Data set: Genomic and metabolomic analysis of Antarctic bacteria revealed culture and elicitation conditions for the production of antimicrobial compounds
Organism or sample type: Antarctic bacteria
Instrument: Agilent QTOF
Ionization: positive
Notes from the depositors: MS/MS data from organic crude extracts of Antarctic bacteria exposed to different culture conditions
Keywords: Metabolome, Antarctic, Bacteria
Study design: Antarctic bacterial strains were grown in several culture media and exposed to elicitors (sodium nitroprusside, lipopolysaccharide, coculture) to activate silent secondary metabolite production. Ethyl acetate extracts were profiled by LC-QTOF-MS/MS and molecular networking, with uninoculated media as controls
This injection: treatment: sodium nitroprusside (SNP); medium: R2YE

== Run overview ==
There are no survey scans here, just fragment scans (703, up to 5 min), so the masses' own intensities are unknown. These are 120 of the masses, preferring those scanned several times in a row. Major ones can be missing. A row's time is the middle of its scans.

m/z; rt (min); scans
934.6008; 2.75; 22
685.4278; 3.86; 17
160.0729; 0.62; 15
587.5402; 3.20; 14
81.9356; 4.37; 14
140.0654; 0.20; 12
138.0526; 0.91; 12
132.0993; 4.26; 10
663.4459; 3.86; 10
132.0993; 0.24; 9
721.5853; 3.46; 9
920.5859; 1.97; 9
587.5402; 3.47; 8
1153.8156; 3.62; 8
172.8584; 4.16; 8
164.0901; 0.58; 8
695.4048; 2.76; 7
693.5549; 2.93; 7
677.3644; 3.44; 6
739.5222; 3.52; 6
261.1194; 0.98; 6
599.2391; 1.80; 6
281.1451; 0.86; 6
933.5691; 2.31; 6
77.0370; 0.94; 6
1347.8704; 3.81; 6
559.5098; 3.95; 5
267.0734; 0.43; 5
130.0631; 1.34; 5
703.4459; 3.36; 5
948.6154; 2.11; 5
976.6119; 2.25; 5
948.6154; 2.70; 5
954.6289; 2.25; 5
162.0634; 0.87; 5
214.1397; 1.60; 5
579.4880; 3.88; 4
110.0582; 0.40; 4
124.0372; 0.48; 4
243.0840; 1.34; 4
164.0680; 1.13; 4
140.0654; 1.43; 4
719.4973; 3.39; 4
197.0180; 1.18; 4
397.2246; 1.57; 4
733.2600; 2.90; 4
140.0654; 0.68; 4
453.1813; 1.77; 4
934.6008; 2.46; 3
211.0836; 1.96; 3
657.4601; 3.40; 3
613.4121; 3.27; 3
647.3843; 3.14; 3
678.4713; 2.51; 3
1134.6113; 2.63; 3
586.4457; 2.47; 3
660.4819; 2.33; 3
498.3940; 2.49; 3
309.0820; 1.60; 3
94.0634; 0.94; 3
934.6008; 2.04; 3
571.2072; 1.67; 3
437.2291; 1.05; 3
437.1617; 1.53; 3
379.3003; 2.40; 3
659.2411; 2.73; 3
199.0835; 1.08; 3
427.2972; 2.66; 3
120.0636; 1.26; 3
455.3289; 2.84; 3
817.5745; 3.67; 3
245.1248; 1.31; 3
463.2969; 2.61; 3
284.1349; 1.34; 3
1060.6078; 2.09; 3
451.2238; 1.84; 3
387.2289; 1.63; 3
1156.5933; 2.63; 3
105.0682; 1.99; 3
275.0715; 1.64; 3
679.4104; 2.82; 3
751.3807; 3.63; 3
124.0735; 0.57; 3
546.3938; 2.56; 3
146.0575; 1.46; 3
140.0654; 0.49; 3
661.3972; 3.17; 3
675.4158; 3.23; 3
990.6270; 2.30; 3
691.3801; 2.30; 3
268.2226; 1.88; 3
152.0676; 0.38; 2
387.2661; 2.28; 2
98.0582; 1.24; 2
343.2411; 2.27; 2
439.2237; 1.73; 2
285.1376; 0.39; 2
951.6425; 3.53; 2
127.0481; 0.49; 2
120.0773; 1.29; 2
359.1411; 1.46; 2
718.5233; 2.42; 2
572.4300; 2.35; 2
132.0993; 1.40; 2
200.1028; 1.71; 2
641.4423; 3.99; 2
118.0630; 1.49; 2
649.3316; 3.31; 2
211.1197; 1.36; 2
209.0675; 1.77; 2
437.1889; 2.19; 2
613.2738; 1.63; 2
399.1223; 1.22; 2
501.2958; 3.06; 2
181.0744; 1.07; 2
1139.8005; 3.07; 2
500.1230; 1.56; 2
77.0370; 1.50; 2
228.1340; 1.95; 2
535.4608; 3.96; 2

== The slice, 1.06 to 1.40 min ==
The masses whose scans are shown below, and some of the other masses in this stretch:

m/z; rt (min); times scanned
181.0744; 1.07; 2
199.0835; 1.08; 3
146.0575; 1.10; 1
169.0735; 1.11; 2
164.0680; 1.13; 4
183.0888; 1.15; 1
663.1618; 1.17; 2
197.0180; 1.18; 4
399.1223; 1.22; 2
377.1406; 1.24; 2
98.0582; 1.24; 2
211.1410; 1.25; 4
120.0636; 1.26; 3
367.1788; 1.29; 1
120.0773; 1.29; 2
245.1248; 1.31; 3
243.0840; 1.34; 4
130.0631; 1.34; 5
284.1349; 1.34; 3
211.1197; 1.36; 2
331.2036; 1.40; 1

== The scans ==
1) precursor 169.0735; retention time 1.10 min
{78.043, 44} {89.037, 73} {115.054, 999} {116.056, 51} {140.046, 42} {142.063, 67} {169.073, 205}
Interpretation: Tentatively Norharman, c1ccc2c(c1)[nH]c1cnccc12 or a related isomer (C11H8N2, [M+H]+). (p = 0.59). Class: Indoles and derivatives. A better scan would help confirm this.
Possible structures for C11H8N2 [M+H]+ (probability):
  Norharman, c1ccc2c(c1)[nH]c1cnccc12 46%
  Carboline, c1ccc2c(c1)[nH]c1ncccc12 5%
  other 49%

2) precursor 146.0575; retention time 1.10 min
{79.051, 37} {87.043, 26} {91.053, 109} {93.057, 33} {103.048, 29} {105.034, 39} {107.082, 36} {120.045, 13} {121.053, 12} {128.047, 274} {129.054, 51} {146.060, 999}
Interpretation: Neutral losses: H2O to 128.047. By mass alone: 87.043 C4H7O2+. Ranked ion formulas (unconfirmed): C7H9NNaO+ 0.11. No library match.

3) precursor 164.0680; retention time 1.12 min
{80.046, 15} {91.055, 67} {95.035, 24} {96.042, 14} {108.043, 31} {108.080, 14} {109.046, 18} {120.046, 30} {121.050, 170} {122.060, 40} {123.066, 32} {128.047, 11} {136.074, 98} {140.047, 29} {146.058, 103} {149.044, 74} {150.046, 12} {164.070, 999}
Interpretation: Neutral losses: H2O to 146.058, CO to 136.074. Fragment formulas: 146.058 C9H8NO+, 136.074 C8H10NO+, 91.055 C7H7+. Ion C9H10NO2+, likely [M+H]+ of C9H9NO2; structure open. (p = 0.92).
Possible structures for C9H9NO2 [M+H]+ (probability):
  3,4-dihydro-2H-quinolizine-1,6-dione, O=C1CCCn2c1cccc2=O 18%
  3-hydroxy-5-methyl-5,6-dihydrocyclopenta[b]pyridin-7-one, CC1CC(=O)c2ncc(O)cc21 14%
  other 68%

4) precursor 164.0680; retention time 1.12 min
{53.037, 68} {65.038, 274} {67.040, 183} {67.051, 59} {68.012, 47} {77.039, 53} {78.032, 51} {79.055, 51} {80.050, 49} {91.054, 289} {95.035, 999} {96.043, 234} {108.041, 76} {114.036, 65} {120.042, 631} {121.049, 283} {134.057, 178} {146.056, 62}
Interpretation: Neutral losses: CH2O to 134.057. Ion formula probably C7H11NNaO2+. Another ion of the same compound would help confirm this. (p = 0.57)

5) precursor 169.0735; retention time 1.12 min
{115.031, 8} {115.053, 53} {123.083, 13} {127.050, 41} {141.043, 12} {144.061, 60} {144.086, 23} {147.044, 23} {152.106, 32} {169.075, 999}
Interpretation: Neutral losses: C2H4 to 141.043. Composition C11H9N2+; not identified further. A better scan would help confirm this.

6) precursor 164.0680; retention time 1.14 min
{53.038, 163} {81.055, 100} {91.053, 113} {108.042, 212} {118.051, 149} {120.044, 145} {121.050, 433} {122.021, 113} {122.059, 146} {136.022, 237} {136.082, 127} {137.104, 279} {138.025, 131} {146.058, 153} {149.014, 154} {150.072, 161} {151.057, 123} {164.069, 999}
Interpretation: Neutral losses: H2O to 146.058, C3H6 to 122.021. Ion formula probably C7H11NNaO2+. Another ion of the same compound would help confirm this.

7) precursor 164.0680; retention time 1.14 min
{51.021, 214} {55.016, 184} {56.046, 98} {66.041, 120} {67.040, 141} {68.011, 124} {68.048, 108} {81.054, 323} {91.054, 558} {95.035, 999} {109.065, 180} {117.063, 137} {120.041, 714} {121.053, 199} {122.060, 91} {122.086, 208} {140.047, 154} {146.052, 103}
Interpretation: Ion formula probably C7H11NNaO2+. Another ion of the same compound would help confirm this. (p = 0.72)

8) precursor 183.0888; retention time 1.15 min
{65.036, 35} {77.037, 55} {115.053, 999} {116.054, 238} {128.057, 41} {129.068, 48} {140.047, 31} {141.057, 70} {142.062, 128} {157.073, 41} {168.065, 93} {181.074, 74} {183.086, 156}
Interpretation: Ranked ion formulas (unconfirmed): C5H16N2O3P+ 0.09. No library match.

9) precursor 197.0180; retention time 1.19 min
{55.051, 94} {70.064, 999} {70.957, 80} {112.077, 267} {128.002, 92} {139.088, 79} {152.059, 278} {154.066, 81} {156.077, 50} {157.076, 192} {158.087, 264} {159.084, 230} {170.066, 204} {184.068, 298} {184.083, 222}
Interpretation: Formula: undetermined. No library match.

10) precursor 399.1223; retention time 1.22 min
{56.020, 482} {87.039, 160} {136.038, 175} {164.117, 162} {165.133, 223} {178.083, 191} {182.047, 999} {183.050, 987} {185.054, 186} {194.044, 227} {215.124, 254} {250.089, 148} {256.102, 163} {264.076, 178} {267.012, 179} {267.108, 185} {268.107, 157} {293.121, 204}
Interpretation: Formula: undetermined. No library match.

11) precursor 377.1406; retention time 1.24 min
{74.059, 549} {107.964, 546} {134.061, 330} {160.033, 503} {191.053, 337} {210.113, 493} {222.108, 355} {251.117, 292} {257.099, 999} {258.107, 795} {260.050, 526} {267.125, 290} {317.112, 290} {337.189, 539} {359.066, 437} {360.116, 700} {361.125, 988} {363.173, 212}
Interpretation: Neutral losses: NH3 to 360.116. [M+H]+ of C17H20N4O6; best candidate, uncertain: Riboflavin, Cc1cc2nc3c(=O)[nH]c(=O)nc-3n(CC(O)C(O)C(O)CO)c2cc1C. A better scan would help confirm this. (p = 0.54).
Possible structures for C17H20N4O6 [M+H]+ (probability):
  Riboflavin, Cc1cc2nc3c(=O)[nH]c(=O)nc-3n(CC(O)C(O)C(O)CO)c2cc1C 54%
  Cc1cc(CC(O)C(O)C(O)CO)c2nc3[nH]c(=O)[nH]c(=O)c3nc2c1C 3%
  other 43%

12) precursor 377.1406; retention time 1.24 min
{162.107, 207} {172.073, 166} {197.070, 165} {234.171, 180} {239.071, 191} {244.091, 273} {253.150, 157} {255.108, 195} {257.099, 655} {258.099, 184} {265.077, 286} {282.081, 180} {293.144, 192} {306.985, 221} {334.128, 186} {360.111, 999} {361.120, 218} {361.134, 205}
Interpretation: Ion formula probably C17H21N4O6+. A better scan would help confirm this.

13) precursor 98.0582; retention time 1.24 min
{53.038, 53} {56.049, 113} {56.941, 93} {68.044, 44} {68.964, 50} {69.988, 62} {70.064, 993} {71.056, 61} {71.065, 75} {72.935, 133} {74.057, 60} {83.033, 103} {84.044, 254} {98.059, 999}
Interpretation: Neutral losses: CO to 70.064, C2H2O to 56.049. By mass alone: 70.064 C4H8N+, 56.049 C3H6N+. Formula: undetermined. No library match.

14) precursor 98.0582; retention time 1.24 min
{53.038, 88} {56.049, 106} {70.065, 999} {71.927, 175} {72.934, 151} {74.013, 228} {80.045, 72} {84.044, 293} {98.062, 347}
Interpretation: Neutral losses: CO to 70.065. Ion formula probably C5H8NO+. (p = 0.89)

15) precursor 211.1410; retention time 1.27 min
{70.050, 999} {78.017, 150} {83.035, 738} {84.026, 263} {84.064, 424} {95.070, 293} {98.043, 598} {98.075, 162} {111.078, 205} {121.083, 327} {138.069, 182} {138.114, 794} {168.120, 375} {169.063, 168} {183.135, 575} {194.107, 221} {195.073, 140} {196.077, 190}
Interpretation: Ion formula probably C11H19N2O2+. A better scan would help confirm this. Some main peaks are unassigned, so the spectrum may be mixed.

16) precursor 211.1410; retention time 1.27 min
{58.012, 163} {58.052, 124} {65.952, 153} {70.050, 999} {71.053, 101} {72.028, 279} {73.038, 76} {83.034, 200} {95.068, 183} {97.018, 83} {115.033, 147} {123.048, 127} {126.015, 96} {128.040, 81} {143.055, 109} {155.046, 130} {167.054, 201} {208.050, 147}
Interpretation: Ion formula probably C11H19N2O2+. A better scan would help confirm this. Some main peaks are unassigned, so the spectrum may be mixed.

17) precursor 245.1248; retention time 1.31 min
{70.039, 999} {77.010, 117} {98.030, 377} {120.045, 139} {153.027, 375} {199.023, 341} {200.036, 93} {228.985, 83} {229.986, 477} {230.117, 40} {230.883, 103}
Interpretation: Ion formula probably C14H17N2O2+. A better scan would help confirm this.

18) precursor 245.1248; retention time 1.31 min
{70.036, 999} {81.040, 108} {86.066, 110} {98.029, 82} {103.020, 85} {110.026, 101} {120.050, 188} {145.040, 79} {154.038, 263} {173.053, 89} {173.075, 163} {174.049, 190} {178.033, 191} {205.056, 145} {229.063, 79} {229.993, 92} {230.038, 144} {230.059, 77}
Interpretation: Ion formula probably C14H17N2O2+. A better scan would help confirm this. Some main peaks are unassigned, so the spectrum may be mixed.

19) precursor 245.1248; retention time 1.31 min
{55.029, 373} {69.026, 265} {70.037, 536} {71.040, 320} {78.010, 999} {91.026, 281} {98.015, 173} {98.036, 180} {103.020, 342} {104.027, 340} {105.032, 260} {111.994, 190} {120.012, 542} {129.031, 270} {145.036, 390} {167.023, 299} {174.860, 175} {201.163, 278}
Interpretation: Ion formula probably C14H17N2O2+. A better scan would help confirm this. Some main peaks are unassigned, so the spectrum may be mixed.

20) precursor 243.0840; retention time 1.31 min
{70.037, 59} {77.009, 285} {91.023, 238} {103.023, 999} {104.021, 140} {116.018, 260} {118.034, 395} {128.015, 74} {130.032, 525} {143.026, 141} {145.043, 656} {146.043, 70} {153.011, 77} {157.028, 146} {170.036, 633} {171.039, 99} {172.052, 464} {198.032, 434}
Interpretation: Composition C12H11N4O2+; not identified further. A better scan would help confirm this. Some main peaks are unassigned, so the spectrum may be mixed.

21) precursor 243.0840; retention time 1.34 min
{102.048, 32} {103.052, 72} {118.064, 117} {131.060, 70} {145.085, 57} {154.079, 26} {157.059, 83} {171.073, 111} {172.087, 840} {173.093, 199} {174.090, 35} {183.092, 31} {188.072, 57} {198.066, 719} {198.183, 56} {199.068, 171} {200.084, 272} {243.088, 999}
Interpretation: [M+H]+ of C12H10N4O2; best candidate, uncertain: lumichrome, Cc1cc2nc3[nH]c(=O)[nH]c(=O)c3nc2cc1C. A better scan would help confirm this. (p = 0.64).
Possible structures for C12H10N4O2 [M+H]+ (probability):
  lumichrome, Cc1cc2nc3[nH]c(=O)[nH]c(=O)c3nc2cc1C 64%
  6,9-dimethyl-1H-benzo[g]pteridine-2,4-dione, Cc1ccc(C)c2nc3c(=O)[nH]c(=O)[nH]c3nc12 3%
  other 33%

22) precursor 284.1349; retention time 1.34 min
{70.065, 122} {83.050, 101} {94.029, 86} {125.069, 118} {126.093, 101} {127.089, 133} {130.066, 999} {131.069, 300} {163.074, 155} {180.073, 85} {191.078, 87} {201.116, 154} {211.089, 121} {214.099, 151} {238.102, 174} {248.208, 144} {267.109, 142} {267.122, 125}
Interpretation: Neutral losses: NH3 to 267.109. By mass alone: 130.066 C9H8N+, 83.050 C5H7O+, 70.065 C4H8N+. Formula: undetermined. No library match.

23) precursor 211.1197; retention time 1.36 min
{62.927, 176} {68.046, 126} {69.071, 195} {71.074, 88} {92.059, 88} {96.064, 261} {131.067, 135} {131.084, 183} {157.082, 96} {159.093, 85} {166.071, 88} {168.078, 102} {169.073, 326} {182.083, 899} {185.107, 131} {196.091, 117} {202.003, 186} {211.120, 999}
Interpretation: Neutral losses: C3H6 to 169.073. Ion formula probably C12H16N2Na+.

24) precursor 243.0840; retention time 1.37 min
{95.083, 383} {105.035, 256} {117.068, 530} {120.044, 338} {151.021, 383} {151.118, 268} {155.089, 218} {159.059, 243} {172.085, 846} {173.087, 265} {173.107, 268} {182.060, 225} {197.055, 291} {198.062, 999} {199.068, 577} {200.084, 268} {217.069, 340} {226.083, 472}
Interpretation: Neutral losses: CH3NO to 198.062. Composition C12H11N4O2+; not identified further. A better scan would help confirm this. Some main peaks are unassigned, so the spectrum may be mixed.

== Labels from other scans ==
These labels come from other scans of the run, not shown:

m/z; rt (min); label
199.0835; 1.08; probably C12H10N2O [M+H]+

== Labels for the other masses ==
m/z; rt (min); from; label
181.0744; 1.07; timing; probably [M+H-H2O]+ of the molecule that gives 199.0835 (C12H10N2O)
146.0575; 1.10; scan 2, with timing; probably [M+H-H2O]+ of the molecule that gives 164.0680 (C9H9NO2)
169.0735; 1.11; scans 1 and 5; tentatively Norharman or an isomer, C11H8N2 [M+H]+
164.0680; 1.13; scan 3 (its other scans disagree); probably C9H9NO2 [M+H]+
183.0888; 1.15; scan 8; no label
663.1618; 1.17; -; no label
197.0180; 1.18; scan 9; no label
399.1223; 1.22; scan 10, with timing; probably [M+Na]+ of the molecule that gives 377.1406 (tentatively Riboflavin)
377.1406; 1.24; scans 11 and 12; tentatively Riboflavin, C17H20N4O6 [M+H]+
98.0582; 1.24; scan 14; tentatively C5H8NO+
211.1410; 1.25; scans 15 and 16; tentatively C11H19N2O2+ (the spectrum may be mixed)
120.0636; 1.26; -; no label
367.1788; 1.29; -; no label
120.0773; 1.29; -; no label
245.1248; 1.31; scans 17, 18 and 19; tentatively C14H17N2O2+
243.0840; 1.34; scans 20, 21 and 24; tentatively lumichrome, C12H10N4O2 [M+H]+
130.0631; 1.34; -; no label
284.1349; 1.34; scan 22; no label
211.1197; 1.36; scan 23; tentatively C12H16N2Na+
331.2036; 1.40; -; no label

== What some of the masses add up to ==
- At 1.08 min, 2 masses probably come from one molecule, C12H10N2O: 199.0835 [M+H]+ and 181.0744 [M+H-H2O]+.
- At 1.13 min, 2 masses probably come from one molecule, C9H9NO2: 164.0680 [M+H]+ and 146.0575 [M+H-H2O]+.
- At 1.24 min, 2 masses probably come from one molecule, tentatively Riboflavin (C17H20N4O6): 377.1406 [M+H]+ and 399.1223 [M+Na]+.